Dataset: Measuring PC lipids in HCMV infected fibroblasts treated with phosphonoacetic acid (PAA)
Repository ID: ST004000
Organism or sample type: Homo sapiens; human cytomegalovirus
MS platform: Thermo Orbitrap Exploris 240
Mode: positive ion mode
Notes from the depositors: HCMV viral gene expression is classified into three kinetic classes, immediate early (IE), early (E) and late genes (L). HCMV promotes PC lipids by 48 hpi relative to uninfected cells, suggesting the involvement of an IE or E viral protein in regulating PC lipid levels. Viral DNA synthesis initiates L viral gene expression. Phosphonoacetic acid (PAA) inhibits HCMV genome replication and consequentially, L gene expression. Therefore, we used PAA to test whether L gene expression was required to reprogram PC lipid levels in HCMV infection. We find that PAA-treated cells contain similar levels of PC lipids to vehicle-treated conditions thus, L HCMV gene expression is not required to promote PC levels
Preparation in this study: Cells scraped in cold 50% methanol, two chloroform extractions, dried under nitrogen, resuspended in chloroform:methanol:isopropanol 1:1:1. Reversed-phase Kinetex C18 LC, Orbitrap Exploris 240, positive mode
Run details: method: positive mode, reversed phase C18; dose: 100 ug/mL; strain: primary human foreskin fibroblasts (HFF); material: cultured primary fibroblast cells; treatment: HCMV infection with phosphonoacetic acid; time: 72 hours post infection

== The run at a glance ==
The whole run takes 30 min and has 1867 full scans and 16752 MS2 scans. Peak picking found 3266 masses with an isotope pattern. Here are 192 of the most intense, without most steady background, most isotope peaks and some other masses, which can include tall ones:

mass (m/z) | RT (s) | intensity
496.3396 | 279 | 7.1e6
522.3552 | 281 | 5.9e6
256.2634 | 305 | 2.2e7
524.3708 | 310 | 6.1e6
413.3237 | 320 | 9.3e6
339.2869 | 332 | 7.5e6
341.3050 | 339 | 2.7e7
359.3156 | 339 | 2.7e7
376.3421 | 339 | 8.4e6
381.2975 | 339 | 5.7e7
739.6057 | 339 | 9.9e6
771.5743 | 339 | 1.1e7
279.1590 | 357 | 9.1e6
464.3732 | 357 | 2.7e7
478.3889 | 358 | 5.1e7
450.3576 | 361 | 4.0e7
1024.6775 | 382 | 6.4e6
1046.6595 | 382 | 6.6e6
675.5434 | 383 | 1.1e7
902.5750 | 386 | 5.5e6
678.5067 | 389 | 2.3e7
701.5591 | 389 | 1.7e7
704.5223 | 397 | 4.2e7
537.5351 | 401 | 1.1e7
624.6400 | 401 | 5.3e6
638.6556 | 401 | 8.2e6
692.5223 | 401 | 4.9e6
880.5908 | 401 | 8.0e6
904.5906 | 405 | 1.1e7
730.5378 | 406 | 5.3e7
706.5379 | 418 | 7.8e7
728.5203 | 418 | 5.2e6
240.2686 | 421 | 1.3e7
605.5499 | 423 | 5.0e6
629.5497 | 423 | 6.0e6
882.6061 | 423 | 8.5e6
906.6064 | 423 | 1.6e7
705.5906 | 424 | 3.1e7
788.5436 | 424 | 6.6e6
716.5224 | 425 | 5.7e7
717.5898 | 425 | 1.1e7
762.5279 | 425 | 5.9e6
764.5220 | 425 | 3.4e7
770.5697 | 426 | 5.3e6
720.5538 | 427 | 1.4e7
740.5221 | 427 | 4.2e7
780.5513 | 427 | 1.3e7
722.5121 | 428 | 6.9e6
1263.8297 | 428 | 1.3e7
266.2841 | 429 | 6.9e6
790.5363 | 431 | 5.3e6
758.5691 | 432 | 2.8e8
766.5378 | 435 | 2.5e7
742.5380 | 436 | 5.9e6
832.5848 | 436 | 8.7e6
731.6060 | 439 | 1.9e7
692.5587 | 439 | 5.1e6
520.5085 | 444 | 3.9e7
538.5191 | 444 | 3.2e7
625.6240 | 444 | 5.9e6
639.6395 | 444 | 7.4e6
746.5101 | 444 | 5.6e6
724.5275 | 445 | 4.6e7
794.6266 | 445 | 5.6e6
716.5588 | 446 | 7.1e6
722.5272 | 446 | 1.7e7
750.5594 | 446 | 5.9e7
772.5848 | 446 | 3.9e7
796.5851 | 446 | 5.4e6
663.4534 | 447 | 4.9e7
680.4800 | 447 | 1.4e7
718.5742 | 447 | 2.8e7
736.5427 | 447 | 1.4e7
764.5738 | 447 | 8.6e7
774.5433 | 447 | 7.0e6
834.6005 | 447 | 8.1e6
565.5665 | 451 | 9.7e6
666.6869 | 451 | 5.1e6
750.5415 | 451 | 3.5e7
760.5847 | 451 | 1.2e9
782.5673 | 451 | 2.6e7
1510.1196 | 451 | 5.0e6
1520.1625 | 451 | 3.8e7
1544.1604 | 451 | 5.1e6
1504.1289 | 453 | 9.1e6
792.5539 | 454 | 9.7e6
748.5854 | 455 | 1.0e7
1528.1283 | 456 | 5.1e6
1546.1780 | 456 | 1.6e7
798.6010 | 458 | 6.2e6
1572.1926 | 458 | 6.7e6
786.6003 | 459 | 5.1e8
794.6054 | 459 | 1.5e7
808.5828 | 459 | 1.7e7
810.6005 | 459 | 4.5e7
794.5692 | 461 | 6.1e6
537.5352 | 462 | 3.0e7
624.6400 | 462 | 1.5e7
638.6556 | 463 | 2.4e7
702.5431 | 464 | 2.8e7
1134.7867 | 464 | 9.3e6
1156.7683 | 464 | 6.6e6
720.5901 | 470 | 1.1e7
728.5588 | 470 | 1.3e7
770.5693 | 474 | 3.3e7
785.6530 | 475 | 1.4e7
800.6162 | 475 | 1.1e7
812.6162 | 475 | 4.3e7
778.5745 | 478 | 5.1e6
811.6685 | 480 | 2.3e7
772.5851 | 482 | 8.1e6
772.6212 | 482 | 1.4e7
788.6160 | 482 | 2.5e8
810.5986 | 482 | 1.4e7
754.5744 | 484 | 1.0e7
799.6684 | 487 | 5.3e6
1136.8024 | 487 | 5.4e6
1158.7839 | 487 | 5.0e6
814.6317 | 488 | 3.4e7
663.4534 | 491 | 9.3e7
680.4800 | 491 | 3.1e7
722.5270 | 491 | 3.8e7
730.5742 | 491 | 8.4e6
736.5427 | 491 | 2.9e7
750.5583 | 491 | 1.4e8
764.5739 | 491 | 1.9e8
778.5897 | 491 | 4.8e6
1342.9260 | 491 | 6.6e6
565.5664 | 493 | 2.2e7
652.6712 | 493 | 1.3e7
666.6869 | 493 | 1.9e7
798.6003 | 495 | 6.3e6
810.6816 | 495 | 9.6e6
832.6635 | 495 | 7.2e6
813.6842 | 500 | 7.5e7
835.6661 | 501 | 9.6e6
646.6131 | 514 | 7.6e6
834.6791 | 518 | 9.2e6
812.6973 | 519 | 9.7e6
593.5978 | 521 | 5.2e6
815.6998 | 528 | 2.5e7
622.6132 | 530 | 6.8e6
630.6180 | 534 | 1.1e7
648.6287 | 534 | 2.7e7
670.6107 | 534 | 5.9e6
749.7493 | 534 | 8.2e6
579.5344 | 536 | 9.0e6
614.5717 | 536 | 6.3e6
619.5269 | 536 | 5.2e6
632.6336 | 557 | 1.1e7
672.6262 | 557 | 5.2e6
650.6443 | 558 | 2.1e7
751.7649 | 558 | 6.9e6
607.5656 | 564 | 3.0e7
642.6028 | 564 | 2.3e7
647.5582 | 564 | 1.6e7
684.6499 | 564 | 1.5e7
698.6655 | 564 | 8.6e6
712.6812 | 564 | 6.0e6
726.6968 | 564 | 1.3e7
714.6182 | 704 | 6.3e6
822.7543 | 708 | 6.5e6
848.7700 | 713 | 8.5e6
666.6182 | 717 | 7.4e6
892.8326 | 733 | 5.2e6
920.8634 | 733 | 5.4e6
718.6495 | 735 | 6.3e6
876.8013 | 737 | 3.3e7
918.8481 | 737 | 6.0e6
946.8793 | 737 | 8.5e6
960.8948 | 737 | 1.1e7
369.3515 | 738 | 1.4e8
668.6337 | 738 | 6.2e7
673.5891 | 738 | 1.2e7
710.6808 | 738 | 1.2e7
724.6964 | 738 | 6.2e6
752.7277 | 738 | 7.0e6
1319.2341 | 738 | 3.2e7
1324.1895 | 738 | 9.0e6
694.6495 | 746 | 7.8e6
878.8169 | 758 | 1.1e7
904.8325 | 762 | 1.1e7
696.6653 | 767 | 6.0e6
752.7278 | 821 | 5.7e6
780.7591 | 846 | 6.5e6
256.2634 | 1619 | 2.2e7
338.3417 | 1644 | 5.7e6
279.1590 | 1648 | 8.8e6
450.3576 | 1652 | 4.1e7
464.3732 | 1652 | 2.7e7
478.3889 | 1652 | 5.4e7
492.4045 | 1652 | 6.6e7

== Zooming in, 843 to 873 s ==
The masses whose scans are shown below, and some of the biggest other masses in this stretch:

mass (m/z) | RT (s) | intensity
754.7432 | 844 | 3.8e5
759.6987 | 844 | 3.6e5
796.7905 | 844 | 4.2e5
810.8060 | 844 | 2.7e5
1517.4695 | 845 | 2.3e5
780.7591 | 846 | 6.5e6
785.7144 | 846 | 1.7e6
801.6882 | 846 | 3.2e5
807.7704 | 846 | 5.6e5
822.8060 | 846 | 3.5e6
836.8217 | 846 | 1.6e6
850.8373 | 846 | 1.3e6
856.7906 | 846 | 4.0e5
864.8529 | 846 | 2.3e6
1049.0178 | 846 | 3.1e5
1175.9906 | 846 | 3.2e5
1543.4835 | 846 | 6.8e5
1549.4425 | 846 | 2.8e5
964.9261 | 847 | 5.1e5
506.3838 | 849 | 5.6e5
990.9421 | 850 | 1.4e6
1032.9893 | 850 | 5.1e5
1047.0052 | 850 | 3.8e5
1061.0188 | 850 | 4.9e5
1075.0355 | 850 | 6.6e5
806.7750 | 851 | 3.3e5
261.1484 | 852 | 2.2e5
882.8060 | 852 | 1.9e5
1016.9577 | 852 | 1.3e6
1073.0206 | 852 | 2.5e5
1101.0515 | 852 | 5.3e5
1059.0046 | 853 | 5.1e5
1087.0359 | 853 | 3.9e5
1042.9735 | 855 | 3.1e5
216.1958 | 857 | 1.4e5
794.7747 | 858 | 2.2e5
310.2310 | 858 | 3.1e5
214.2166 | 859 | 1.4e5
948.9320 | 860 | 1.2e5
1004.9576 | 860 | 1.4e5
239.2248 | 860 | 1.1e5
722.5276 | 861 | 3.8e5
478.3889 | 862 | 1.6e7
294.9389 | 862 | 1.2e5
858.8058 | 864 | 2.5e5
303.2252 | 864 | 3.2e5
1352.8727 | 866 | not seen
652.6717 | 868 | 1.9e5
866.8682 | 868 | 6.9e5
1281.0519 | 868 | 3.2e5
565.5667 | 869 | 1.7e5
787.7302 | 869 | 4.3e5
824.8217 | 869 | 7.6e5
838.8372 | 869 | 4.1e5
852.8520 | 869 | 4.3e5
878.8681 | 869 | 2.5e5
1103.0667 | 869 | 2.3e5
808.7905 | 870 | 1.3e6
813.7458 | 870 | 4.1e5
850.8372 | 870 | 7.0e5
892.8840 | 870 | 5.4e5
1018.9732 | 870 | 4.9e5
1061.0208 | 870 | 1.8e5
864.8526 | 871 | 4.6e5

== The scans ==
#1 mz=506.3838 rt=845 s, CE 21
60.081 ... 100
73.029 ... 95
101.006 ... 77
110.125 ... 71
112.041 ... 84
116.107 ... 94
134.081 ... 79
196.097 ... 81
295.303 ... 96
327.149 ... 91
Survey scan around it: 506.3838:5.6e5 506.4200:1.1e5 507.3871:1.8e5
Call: Composition C30H52NO5+; not identified further.
Peak formulas, by exact mass: 60.081: C3H10N+; 73.029: C3H5O2+; 116.107: C6H14NO+; 134.081: C5H12NO3+; 196.097: C10H14NO3+

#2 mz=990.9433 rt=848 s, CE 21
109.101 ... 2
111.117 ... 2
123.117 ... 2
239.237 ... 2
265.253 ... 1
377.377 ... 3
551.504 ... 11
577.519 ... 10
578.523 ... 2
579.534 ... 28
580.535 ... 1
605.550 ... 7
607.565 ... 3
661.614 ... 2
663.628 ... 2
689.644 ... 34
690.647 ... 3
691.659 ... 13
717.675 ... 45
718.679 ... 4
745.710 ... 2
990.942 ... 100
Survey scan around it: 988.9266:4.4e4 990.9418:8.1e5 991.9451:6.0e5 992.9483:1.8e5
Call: Level 3: TG 60:1 | C63H120O6 | [M+NH4]+.
Peak formulas, by exact mass: 123.117: C9H15+; 239.237: C16H31O+; 377.377: C26H49O+; 551.504: C35H67O4+; 577.519: C37H69O4+; 579.534: C37H71O4+; 605.550: C39H73O4+; 607.565: C39H75O4+; 661.614: C43H81O4+; 663.628: C43H83O4+; 689.644: C45H85O4+; 691.659: C45H87O4+; 717.675: C47H89O4+; 990.942: C63H124NO6+ precursor

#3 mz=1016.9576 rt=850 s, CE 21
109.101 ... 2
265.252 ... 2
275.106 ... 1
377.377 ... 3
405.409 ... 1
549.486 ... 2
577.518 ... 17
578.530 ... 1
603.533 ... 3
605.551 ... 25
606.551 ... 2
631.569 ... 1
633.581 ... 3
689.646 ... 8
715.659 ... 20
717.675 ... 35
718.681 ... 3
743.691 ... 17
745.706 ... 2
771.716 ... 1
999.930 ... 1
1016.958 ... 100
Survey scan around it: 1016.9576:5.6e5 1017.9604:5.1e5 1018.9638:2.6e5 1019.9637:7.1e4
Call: [M+NH4]+ of TG 62:2, C65H122O6 (rule-based lipid annotation).
Peak formulas, by exact mass: 109.101: C8H13+; 265.252: C18H33O+; 377.377: C26H49O+; 405.409: C28H53O+; 577.518: C37H69O4+; 605.551: C39H73O4+; 633.581: C41H77O4+; 715.659: C47H87O4+; 717.675: C47H89O4+; 743.691: C49H91O4+; 745.706: C49H93O4+; 999.930: C65H123O6+; 1016.958: C65H126NO6+ precursor

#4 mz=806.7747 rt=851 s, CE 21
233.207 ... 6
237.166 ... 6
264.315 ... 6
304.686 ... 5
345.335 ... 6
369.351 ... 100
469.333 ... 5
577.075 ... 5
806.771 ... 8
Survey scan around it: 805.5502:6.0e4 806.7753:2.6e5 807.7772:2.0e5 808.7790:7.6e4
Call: Likely formula C55H96O2 ([M+NH4]+, ion C55H100NO2+). A better scan would help confirm this.
Peak formulas, by exact mass: 369.351: C27H45+; 806.771: C55H100NO2+ precursor

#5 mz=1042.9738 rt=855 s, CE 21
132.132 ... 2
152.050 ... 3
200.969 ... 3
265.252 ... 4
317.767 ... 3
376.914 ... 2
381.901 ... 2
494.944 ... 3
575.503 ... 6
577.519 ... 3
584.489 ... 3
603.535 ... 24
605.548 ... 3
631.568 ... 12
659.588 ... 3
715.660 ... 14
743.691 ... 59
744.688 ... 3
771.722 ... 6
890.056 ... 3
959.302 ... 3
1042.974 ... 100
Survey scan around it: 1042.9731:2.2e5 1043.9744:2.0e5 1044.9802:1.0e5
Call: Likely formula C67H124O6 ([M+NH4]+, ion C67H128NO6+). Class: Glycerolipids.
Peak formulas, by exact mass: 152.050: C11H6N+; 265.252: C18H33O+; 575.503: C37H67O4+; 577.519: C37H69O4+; 584.489: C34H66NO6+; 603.535: C39H71O4+; 715.660: C47H87O4+; 743.691: C49H91O4+; 744.688: C48H90NO4+; 771.722: C51H95O4+; 1042.974: C67H128NO6+ precursor

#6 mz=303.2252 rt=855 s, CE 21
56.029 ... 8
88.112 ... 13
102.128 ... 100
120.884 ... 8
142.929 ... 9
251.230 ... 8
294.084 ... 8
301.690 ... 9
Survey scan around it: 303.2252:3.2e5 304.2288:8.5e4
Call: Formula: undetermined. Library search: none.

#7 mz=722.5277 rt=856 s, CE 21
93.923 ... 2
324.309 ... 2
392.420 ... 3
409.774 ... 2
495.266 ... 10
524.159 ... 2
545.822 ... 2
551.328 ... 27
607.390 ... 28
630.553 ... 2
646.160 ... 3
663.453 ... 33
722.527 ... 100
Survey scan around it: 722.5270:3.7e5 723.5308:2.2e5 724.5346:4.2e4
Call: Losses from the precursor: C3H9N to 663.453. Tentative formulas, best first: C45H73NO4P+, score 0.19. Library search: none.

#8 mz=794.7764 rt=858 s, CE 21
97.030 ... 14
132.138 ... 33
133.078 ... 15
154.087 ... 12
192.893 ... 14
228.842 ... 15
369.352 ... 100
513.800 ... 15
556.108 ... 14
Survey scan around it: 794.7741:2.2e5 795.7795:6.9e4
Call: Formula: undetermined. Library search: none.

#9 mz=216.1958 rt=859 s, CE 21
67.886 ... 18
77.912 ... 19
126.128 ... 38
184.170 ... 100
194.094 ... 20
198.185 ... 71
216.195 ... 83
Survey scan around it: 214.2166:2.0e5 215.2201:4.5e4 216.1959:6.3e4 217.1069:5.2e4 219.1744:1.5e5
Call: Likely formula C12H25NO2 ([M+H]+, ion C12H26NO2+).
Peak formulas, by exact mass: 126.128: C8H16N+; 184.170: C11H22NO+; 198.185: C12H24NO+; 216.195: C12H26NO2+ precursor

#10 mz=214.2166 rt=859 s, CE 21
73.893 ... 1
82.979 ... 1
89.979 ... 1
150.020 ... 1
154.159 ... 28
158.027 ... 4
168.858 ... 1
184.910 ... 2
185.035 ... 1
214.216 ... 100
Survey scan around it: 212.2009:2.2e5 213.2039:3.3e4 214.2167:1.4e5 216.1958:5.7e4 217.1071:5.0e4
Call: Likely formula C13H27NO ([M+H]+, ion C13H28NO+). A better scan would help confirm this.
Peak formulas, by exact mass: 154.159: C10H20N+; 214.216: C13H28NO+ precursor

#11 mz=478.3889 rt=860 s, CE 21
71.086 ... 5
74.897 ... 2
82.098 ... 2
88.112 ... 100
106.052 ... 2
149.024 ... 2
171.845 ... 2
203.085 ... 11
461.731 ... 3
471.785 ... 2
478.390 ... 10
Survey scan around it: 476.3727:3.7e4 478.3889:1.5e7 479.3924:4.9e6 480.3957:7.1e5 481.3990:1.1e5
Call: Best ion formula, uncertain: C29H52NO4+.
Peak formulas, by exact mass: 71.086: C5H11+; 88.112: C5H14N+; 478.390: C29H52NO4+ precursor

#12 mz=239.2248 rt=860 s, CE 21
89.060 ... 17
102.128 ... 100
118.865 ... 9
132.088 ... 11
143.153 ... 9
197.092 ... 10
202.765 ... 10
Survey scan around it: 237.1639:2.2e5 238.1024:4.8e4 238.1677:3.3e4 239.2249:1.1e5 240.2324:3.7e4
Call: Formula: undetermined. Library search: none.

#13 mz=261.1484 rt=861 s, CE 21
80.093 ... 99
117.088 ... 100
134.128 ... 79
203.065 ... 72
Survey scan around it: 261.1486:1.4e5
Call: Composition C16H21O3+; not identified further. This ion alone may not settle the call.

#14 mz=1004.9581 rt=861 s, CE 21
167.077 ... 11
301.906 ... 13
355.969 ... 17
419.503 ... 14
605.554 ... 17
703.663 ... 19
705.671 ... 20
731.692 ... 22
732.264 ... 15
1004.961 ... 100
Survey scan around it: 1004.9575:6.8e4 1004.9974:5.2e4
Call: Likely formula C64H122O6 ([M+NH4]+, ion C64H126NO6+).

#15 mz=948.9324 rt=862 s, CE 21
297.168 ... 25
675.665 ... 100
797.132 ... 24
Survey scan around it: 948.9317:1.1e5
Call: Best ion formula, uncertain: C61H122NO5+.
Peak formulas, by exact mass: 675.665: C45H87O3+

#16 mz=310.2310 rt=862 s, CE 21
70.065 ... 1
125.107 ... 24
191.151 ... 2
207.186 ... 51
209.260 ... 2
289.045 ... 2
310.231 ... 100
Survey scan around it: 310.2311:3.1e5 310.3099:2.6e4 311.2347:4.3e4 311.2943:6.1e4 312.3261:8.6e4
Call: Best ion formula, uncertain: C17H32N3S+. A better scan would help confirm this.
Peak formulas, by exact mass: 125.107: C7H13N2+; 207.186: C13H23N2+; 310.231: C17H32N3S+ precursor

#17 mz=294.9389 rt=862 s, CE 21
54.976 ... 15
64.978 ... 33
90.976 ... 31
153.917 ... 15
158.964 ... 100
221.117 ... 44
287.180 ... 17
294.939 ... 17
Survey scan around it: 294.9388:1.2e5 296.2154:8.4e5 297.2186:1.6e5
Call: Reads as salt cluster ion.

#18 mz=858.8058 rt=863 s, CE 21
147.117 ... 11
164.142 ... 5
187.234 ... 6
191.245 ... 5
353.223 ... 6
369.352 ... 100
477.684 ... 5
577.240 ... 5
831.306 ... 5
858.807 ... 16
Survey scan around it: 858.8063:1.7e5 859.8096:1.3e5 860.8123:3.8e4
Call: Tentatively the lipid CE 32:4 (C59H100O2, [M+NH4]+).
Peak formulas, by exact mass: 147.117: C11H15+; 369.352: C27H45+; 858.807: C59H104NO2+ precursor

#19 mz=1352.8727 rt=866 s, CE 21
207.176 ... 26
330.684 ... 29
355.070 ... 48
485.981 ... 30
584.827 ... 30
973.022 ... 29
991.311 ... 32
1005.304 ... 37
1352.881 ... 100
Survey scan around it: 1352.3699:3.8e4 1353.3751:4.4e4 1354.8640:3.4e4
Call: Reads as siloxane background ion. A better scan would help confirm this.

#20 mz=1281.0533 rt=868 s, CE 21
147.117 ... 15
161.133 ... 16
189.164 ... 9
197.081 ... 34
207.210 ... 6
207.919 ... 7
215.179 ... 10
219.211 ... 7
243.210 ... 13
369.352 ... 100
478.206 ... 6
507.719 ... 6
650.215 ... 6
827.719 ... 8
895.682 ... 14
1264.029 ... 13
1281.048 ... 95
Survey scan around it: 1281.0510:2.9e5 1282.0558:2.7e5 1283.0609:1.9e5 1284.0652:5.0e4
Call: Losses from the precursor: NH3 to 1264.029. Formula: undetermined. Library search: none.

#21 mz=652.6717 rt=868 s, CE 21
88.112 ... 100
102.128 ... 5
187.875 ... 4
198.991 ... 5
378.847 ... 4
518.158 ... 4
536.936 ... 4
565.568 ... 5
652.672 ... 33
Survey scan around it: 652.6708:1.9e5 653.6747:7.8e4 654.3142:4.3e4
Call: Tentative formulas, best first: C41H86N3O2+, score 0.43. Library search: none.

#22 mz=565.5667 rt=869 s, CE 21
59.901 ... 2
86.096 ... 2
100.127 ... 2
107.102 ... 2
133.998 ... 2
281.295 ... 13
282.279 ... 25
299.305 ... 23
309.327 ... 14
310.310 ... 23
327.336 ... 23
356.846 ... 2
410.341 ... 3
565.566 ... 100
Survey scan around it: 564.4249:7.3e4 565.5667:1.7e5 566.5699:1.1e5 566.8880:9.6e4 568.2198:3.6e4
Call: Likely N-[2-(hexadecanoylamino)ethyl]octadecanamide, CCCCCCCCCCCCCCCCCC(=O)NCCNC(=O)CCCCCCCCCCCCCCC or a close isomer (C36H72N2O2, [M+H]+).
Peak formulas, by exact mass: 86.096: C5H12N+; 281.295: C18H37N2+; 282.279: C18H36NO+; 299.305: C18H39N2O+; 309.327: C20H41N2+; 310.310: C20H40NO+; 327.336: C20H43N2O+; 565.566: C36H73N2O2+ precursor

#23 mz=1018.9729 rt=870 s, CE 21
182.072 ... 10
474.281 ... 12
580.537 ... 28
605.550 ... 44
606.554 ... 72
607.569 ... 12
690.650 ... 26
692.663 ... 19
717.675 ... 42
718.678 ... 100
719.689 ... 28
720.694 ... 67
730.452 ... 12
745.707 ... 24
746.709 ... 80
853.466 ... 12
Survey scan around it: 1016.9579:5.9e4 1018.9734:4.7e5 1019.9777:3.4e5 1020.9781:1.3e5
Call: Lipid: TG 62:1 (C65H124O6, [M+NH4]+). Only the total of carbons and double bonds is known.
Peak formulas, by exact mass: 182.072: C13H10O+•; 605.550: C39H73O4+; 717.675: C47H89O4+; 719.689: C47H91O4+; 745.707: C49H93O4+

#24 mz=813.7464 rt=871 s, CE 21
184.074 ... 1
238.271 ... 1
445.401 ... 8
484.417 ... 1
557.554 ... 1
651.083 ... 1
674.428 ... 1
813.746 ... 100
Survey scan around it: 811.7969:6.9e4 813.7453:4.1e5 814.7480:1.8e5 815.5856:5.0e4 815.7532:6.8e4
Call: Tentatively the lipid CE 28:1 (C55H98O2, [M+Na]+). This ion alone may not settle the call.
Peak formulas, by exact mass: 445.401: C28H54NaO2+; 813.746: C55H98NaO2+ precursor

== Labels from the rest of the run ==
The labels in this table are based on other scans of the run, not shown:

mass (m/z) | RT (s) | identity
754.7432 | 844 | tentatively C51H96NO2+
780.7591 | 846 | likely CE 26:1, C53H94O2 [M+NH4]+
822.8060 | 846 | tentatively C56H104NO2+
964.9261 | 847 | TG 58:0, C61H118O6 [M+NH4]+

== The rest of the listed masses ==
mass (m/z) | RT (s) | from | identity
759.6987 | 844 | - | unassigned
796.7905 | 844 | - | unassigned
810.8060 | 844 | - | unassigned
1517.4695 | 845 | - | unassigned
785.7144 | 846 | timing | probably [M+Na]+ of the molecule that gives 780.7591 (likely CE 26:1)
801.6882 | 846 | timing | probably [M+K]+ of the molecule that gives 780.7591 (likely CE 26:1)
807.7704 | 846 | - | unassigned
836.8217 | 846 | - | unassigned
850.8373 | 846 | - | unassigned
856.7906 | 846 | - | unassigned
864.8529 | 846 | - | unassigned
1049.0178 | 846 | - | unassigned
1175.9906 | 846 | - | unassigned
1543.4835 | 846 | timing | probably [2M+NH4]+ of the molecule that gives 780.7591 (likely CE 26:1)
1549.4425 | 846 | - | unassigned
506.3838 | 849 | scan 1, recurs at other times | C30H52NO5+ (perhaps background, or a peak's tail)
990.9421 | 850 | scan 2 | TG 60:1, C63H120O6 [M+NH4]+
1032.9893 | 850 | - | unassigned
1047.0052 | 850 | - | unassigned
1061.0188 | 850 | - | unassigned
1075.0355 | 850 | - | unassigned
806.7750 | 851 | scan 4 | probably C55H96O2 [M+NH4]+
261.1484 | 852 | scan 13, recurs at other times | probably C16H21O3+ (perhaps background, or a peak's tail)
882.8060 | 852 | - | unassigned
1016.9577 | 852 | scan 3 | TG 62:2, C65H122O6 [M+NH4]+
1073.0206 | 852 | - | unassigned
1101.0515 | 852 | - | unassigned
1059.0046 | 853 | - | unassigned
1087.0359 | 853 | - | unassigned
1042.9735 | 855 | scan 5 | probably C67H124O6 [M+NH4]+
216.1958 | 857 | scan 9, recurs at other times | probably C12H25NO2 [M+H]+ (perhaps background, or a peak's tail)
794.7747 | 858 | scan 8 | unassigned
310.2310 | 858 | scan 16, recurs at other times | tentatively C17H32N3S+ (perhaps background, or a peak's tail)
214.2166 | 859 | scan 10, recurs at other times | probably C13H27NO [M+H]+ (perhaps background, or a peak's tail)
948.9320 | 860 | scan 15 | tentatively C61H122NO5+
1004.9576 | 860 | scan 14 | probably C64H122O6 [M+NH4]+
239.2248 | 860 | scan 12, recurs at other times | unassigned (perhaps background, or a peak's tail)
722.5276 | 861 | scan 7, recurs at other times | unassigned (perhaps background, or a peak's tail)
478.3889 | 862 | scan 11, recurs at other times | tentatively C29H52NO4+ (perhaps background, or a peak's tail)
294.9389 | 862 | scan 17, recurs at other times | probably a salt cluster ion (perhaps background, or a peak's tail)
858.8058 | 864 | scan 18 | tentatively CE 32:4, C59H100O2 [M+NH4]+
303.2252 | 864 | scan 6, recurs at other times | unassigned (perhaps background, or a peak's tail)
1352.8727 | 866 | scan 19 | probably a siloxane background ion (not in the survey scan, so doubtful)
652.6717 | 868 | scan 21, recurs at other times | unassigned (perhaps background, or a peak's tail)
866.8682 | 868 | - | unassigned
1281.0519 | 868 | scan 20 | unassigned
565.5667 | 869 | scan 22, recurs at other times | likely N-[2-(hexadecanoylamino)ethyl]octadecanamide or an isomer, C36H72N2O2 [M+H]+, usually a lab contaminant (perhaps background, or a peak's tail)
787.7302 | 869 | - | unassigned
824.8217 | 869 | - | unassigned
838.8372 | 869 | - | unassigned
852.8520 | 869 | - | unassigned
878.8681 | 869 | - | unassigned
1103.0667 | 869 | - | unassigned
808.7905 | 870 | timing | probably [M+NH4]+ of the molecule that gives 813.7458 (tentatively CE 28:1)
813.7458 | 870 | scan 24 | tentatively CE 28:1, C55H98O2 [M+Na]+
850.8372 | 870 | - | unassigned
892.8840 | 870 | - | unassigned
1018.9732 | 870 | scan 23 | TG 62:1, C65H124O6 [M+NH4]+
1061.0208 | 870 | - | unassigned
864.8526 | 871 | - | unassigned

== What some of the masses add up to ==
- At 846 s, 4 masses probably come from one molecule, likely CE 26:1 (C53H94O2): 780.7591 [M+NH4]+, 785.7144 [M+Na]+, 801.6882 [M+K]+ and 1543.4835 [2M+NH4]+.
- At 870 s, 2 masses probably come from one molecule, tentatively CE 28:1 (C55H98O2): 813.7458 [M+Na]+ and 808.7905 [M+NH4]+.